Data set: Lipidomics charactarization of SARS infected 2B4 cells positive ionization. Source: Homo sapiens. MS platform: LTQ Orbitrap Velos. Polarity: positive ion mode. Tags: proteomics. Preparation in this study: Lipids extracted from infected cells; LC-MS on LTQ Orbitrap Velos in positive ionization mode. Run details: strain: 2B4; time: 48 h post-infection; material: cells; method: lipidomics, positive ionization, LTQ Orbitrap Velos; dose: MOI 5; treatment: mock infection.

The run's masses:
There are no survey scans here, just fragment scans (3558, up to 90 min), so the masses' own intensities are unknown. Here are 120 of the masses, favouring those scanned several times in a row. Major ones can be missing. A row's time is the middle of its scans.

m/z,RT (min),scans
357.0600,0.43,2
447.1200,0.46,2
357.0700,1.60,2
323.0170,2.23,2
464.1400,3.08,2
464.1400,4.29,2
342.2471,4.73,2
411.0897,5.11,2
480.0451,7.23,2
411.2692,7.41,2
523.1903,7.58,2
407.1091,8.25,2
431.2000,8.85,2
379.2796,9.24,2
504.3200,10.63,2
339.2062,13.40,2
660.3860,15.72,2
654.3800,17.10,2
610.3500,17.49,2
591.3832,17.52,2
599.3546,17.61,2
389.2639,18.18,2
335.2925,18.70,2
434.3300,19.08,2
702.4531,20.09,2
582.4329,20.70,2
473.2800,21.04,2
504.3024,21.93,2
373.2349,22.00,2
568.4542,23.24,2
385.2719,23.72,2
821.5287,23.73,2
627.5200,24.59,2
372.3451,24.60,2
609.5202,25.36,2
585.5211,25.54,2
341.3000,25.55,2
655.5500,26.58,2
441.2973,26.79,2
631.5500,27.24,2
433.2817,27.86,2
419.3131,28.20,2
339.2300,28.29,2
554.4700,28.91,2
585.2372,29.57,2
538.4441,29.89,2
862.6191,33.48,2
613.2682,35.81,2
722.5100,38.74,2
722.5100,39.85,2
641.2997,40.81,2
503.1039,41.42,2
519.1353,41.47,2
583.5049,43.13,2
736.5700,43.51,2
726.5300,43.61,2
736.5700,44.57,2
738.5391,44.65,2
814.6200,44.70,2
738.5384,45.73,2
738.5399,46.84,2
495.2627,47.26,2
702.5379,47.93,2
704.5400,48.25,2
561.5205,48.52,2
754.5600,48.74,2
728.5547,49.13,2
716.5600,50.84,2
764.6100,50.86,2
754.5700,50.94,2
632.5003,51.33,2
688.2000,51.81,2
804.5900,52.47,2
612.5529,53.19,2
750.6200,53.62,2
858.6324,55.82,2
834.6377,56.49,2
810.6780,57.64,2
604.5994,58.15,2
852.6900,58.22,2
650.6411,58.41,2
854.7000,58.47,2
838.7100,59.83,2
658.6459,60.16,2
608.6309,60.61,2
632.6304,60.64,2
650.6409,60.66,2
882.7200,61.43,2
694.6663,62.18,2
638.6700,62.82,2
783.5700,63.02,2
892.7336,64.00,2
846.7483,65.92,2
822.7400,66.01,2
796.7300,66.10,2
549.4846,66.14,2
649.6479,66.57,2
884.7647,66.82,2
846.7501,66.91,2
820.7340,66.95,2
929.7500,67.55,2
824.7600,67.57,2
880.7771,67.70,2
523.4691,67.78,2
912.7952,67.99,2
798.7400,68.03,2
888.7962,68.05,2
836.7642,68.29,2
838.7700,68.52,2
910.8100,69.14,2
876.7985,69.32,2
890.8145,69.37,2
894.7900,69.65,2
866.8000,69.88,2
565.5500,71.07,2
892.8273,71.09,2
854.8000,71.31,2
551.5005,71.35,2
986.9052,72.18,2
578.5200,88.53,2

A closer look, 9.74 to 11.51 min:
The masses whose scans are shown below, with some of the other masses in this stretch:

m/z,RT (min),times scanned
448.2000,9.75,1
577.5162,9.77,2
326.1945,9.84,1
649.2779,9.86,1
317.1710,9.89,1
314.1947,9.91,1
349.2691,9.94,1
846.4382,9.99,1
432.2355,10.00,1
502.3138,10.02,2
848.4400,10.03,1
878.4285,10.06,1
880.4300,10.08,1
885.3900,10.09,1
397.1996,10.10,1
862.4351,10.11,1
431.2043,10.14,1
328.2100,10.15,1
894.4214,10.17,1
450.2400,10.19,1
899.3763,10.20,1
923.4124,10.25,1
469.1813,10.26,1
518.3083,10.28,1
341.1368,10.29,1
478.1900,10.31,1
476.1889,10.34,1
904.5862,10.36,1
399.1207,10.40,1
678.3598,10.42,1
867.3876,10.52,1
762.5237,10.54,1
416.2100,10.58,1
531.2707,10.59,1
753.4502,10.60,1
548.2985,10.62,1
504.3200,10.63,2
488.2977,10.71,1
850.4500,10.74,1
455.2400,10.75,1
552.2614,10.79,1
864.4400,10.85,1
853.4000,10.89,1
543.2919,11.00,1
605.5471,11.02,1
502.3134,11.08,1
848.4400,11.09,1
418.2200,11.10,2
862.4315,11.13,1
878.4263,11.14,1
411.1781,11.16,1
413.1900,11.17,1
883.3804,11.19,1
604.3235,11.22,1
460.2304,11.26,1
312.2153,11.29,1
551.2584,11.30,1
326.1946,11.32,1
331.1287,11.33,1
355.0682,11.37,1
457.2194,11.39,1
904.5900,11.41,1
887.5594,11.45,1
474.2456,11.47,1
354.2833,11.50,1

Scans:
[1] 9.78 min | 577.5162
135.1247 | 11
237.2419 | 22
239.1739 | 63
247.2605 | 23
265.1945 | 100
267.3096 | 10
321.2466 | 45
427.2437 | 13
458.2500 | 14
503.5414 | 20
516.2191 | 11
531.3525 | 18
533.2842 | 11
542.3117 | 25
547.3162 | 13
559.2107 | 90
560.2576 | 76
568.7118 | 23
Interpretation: Ion formula probably C37H69O4+.

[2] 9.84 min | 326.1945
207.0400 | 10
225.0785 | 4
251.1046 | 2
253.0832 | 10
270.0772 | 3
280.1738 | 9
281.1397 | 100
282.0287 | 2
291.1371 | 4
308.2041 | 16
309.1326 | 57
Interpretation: The ion is C17H28NO5+. A better scan would help confirm this.

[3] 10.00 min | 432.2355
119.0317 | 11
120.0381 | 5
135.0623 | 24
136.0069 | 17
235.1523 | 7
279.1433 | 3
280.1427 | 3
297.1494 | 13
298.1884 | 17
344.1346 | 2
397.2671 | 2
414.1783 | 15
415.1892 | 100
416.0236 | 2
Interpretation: Ion formula probably C24H34NO6+. A better scan would help confirm this. Some main peaks are unassigned, so the spectrum may be mixed.

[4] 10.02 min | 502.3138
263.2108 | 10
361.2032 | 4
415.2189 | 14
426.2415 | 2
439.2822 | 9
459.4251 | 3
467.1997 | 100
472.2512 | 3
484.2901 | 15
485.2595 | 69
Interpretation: The ion is C29H44NO6+. A better scan would help confirm this. Some main peaks are unassigned, so the spectrum may be mixed.

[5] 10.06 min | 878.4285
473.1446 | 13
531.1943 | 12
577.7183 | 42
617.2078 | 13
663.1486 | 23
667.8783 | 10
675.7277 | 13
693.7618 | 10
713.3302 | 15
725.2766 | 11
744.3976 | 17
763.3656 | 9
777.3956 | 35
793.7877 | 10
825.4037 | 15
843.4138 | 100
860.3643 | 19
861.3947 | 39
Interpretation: Ion formula probably C48H64NO14+. Another ion of the same compound would help confirm this.

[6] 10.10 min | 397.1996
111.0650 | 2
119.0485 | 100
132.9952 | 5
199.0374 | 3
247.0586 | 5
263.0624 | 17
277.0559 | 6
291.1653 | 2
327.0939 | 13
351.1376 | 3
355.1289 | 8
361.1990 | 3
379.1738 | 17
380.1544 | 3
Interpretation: Candidate ion formulas, none certain: C24H29O5+ 0.22.

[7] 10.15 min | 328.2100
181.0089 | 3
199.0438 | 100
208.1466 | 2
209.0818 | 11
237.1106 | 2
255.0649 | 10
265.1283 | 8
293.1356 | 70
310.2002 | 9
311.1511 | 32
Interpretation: The ion is C17H30NO5+. A better scan would help confirm this. Some main peaks are unassigned, so the spectrum may be mixed.

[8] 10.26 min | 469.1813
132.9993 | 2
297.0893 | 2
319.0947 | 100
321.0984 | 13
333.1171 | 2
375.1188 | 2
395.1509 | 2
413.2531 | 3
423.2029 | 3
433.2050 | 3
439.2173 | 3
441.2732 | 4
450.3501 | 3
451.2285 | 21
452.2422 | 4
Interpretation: Ion formula probably C24H30NaO8+. A better scan would help confirm this.

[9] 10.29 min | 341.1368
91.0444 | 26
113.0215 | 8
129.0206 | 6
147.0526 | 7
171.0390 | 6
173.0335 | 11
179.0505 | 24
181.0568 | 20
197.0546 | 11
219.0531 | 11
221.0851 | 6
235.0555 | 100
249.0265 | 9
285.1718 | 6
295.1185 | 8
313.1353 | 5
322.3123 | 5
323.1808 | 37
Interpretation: Ion formula probably C20H21O5+. A better scan would help confirm this. Some main peaks are unassigned, so the spectrum may be mixed.

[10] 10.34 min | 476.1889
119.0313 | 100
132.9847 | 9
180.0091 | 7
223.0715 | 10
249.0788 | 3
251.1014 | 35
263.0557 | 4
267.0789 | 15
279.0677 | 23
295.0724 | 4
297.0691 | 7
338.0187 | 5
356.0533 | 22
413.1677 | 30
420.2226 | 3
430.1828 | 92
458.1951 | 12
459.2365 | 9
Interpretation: Ion formula probably C24H30NO9+. A better scan would help confirm this. Some main peaks are unassigned, so the spectrum may be mixed.

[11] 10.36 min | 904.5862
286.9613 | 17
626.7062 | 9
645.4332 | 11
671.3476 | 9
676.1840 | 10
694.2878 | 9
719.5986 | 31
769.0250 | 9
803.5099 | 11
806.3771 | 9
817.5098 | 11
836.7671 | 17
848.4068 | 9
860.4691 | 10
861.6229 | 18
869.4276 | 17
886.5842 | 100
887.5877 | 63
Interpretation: Ion formula probably C47H87NO13P+. A better scan would help confirm this.

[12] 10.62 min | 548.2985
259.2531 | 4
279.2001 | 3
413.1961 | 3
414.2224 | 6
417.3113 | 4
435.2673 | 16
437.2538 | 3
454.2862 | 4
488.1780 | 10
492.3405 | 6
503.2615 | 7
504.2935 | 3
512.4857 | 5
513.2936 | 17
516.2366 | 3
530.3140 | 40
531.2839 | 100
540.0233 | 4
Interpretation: Ion formula probably C33H42NO6+. A better scan would help confirm this. Some main peaks are unassigned, so the spectrum may be mixed.

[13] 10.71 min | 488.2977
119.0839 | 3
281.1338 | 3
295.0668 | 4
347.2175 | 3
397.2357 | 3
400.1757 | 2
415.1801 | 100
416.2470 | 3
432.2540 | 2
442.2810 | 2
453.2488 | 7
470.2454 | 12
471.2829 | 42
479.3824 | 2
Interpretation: Ion formula probably C28H42NO6+. A better scan would help confirm this. Some main peaks are unassigned, so the spectrum may be mixed.

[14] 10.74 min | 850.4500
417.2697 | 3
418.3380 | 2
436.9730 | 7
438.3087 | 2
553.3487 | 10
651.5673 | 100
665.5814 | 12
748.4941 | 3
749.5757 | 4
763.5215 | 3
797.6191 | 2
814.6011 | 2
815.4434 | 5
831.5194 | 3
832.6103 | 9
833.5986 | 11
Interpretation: Ion formula probably C42H69NNaO15+. A better scan would help confirm this. Some main peaks are unassigned, so the spectrum may be mixed.

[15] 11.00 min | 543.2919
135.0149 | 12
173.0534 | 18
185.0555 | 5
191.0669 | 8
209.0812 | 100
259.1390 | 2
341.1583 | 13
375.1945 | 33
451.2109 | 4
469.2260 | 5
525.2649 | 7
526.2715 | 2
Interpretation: Ion formula probably C31H43O8+. A better scan would help confirm this.

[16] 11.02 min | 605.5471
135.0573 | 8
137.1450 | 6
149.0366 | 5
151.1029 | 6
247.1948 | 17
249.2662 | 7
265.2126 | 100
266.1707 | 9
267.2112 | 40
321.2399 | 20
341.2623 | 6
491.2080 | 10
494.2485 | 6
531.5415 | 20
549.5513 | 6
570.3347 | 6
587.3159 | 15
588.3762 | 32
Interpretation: The ion is C39H73O4+. A better scan would help confirm this.

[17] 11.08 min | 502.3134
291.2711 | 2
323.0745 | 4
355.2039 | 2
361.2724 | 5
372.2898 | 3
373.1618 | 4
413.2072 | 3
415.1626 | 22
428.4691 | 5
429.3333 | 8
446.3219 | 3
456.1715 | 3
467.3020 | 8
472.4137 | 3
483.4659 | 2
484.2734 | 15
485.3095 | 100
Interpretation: Ion formula probably C29H44NO6+. Estimated probability 0.56.
Peak formulas, by exact mass:
- m/z 485.3095 C29H43NO5+•
- m/z 361.2724 C23H37O3+ (loss of C6H7NO3)

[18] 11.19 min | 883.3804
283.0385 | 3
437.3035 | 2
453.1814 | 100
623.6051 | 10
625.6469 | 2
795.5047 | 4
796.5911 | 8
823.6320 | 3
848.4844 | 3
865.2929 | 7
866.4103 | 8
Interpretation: Ion formula probably C48H49F2N10O5+. Estimated probability 0.71.

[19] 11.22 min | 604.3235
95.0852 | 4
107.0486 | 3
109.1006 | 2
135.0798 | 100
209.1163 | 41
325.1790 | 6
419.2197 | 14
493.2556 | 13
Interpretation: [M+NH4]+ of C36H42O7, probably CC(C)(c1ccc(O)cc1)c1ccc(OCC(O)COc2ccc(C(C)(C)c3ccc(OCC(O)CO)cc3)cc2)cc1. Estimated probability 0.75. Likely class: Benzene and substituted derivatives.
Peak formulas, by exact mass:
- m/z 493.2556 C30H37O6+ (loss of C6H9NO)
- m/z 419.2197 C27H31O4+ (loss of C9H15NO3)
- m/z 325.1790 C21H25O3+
- m/z 209.1163 C12H17O3+ (piece *C(C)(C)c1ccc(OCC(O)CO)cc1)
- m/z 135.0798 C9H11O+ (piece *C(C)(C)c1ccc(O)cc1)
Structure candidates for C36H42O7 [M+NH4]+, most likely first:
- CC(C)(c1ccc(O)cc1)c1ccc(OCC(O)COc2ccc(C(C)(C)c3ccc(OCC(O)CO)cc3)cc2)cc1 75%
- CC(C)(c1ccc(OCC(O)CO)cc1)c1ccc(Oc2ccc(C(C)(C)c3ccc(OCC(O)CO)cc3)cc2)cc1 4%
- none of these 21%

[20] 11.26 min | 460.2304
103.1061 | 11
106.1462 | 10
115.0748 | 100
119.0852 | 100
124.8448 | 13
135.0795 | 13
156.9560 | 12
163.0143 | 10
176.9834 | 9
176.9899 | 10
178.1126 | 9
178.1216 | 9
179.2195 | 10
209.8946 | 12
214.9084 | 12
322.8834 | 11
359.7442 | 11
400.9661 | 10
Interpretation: Fragments with one fitting formula: 135.0795 C9H11O+, 119.0852 C9H11+, 115.0748 C6H11O2+. Candidate ion formulas, none certain: C25H34NO7+ 0.27.

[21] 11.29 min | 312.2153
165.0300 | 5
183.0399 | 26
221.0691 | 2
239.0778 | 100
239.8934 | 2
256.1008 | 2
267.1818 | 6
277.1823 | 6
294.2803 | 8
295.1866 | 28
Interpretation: The ion is C17H30NO4+. A better scan would help confirm this. Some main peaks are unassigned, so the spectrum may be mixed.

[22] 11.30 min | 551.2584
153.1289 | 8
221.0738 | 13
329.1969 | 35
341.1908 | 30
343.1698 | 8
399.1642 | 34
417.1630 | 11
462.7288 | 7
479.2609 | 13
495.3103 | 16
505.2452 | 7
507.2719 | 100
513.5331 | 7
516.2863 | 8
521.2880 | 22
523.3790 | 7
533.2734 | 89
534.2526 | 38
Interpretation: Ion formula probably C30H40NaO8+.

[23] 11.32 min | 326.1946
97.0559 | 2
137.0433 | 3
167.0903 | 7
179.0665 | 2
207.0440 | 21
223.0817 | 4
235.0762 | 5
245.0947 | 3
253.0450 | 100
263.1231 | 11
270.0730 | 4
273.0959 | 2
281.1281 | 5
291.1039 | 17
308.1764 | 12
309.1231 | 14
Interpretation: The ion is C17H28NO5+. A better scan would help confirm this. Some main peaks are unassigned, so the spectrum may be mixed.

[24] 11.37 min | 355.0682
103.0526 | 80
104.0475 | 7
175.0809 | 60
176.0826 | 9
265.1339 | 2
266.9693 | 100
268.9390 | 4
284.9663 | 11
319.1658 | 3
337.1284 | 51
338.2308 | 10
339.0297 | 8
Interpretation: Likely siloxane background ion. A better scan would help confirm this. Estimated probability 0.93.

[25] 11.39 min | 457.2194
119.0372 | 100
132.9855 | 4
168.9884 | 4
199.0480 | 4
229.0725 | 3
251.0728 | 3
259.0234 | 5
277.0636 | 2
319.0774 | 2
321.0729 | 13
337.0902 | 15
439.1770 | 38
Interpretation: Ion formula probably C26H33O7+. Another ion of the same compound would help confirm this. Some main peaks are unassigned, so the spectrum may be mixed.

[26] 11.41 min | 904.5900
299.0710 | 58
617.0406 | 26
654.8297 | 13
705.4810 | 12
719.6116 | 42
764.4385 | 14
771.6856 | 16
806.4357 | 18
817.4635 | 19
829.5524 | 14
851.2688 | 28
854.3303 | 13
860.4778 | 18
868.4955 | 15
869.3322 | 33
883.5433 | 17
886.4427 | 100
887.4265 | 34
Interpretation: Ion formula probably C47H87NO13P+. A better scan would help confirm this. Some main peaks are unassigned, so the spectrum may be mixed.

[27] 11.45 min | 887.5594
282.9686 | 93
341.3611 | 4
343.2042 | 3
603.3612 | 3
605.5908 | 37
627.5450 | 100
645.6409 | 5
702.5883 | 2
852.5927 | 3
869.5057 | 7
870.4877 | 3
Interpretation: Tentatively the lipid PI 38:4 (C47H83O13P, [M+H]+). A better scan would help confirm this. Estimated probability 0.69.

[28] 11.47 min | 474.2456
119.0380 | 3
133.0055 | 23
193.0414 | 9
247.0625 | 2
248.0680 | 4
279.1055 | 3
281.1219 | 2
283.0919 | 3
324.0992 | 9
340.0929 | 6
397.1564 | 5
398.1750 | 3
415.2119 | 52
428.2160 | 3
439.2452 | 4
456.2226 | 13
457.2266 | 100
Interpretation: Ion formula probably C26H36NO7+.

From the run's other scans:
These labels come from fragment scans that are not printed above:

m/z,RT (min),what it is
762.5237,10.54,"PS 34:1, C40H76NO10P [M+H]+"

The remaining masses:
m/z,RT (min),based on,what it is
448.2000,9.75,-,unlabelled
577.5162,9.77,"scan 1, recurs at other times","tentatively C37H69O4+ (perhaps background, or a peak's tail)"
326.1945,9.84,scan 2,probably C17H28NO5+
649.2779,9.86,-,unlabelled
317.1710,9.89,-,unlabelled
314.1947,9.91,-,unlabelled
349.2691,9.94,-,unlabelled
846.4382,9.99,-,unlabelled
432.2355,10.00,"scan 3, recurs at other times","tentatively C24H34NO6+ (the spectrum may be mixed) (perhaps background, or a peak's tail)"
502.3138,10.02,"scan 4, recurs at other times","probably C29H44NO6+ (the spectrum may be mixed) (perhaps background, or a peak's tail)"
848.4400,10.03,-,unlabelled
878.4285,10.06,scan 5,tentatively C48H64NO14+
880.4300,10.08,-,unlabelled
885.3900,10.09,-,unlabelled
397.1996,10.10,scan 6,unlabelled
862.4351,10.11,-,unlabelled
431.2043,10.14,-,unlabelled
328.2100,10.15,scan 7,probably C17H30NO5+ (the spectrum may be mixed)
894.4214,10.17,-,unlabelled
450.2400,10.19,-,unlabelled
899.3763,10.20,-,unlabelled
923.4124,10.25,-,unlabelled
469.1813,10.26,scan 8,tentatively C24H30NaO8+
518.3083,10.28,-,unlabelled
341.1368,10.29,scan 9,tentatively C20H21O5+ (the spectrum may be mixed)
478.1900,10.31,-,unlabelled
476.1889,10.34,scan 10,tentatively C24H30NO9+ (the spectrum may be mixed)
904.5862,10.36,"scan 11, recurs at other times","tentatively C47H87NO13P+ (perhaps background, or a peak's tail)"
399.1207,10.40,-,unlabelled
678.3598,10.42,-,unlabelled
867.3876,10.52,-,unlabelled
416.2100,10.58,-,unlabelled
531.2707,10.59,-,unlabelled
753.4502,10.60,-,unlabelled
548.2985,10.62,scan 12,tentatively C33H42NO6+ (the spectrum may be mixed)
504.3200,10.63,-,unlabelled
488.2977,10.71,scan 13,tentatively C28H42NO6+ (the spectrum may be mixed)
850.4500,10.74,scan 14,tentatively C42H69NNaO15+ (the spectrum may be mixed)
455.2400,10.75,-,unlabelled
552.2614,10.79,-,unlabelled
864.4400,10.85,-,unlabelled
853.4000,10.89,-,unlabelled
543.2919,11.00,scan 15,tentatively C31H43O8+
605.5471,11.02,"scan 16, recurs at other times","probably C39H73O4+ (perhaps background, or a peak's tail)"
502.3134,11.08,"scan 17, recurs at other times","tentatively C29H44NO6+ (perhaps background, or a peak's tail)"
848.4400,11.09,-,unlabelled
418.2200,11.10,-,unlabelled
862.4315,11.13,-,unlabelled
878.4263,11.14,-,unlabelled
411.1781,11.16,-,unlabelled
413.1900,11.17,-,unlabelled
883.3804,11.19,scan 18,tentatively C48H49F2N10O5+
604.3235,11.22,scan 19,"likely CC(C)(c1ccc(O)cc1)c1ccc(OCC(O)COc2ccc(C(C)(C)c3ccc(OCC(O)CO)cc3)cc2)cc1, C36H42O7 [M+NH4]+, usually a lab contaminant"
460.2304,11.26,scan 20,unlabelled
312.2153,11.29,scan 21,probably C17H30NO4+ (the spectrum may be mixed)
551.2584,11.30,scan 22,tentatively C30H40NaO8+
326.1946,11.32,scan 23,probably C17H28NO5+ (the spectrum may be mixed)
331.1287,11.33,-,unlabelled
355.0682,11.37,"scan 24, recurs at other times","probably a siloxane background ion (perhaps background, or a peak's tail)"
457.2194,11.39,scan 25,tentatively C26H33O7+ (the spectrum may be mixed)
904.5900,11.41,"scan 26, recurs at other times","tentatively C47H87NO13P+ (the spectrum may be mixed) (perhaps background, or a peak's tail)"
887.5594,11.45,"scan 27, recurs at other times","tentatively PI 38:4, C47H83O13P [M+H]+ (perhaps background, or a peak's tail)"
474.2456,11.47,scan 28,tentatively C26H36NO7+
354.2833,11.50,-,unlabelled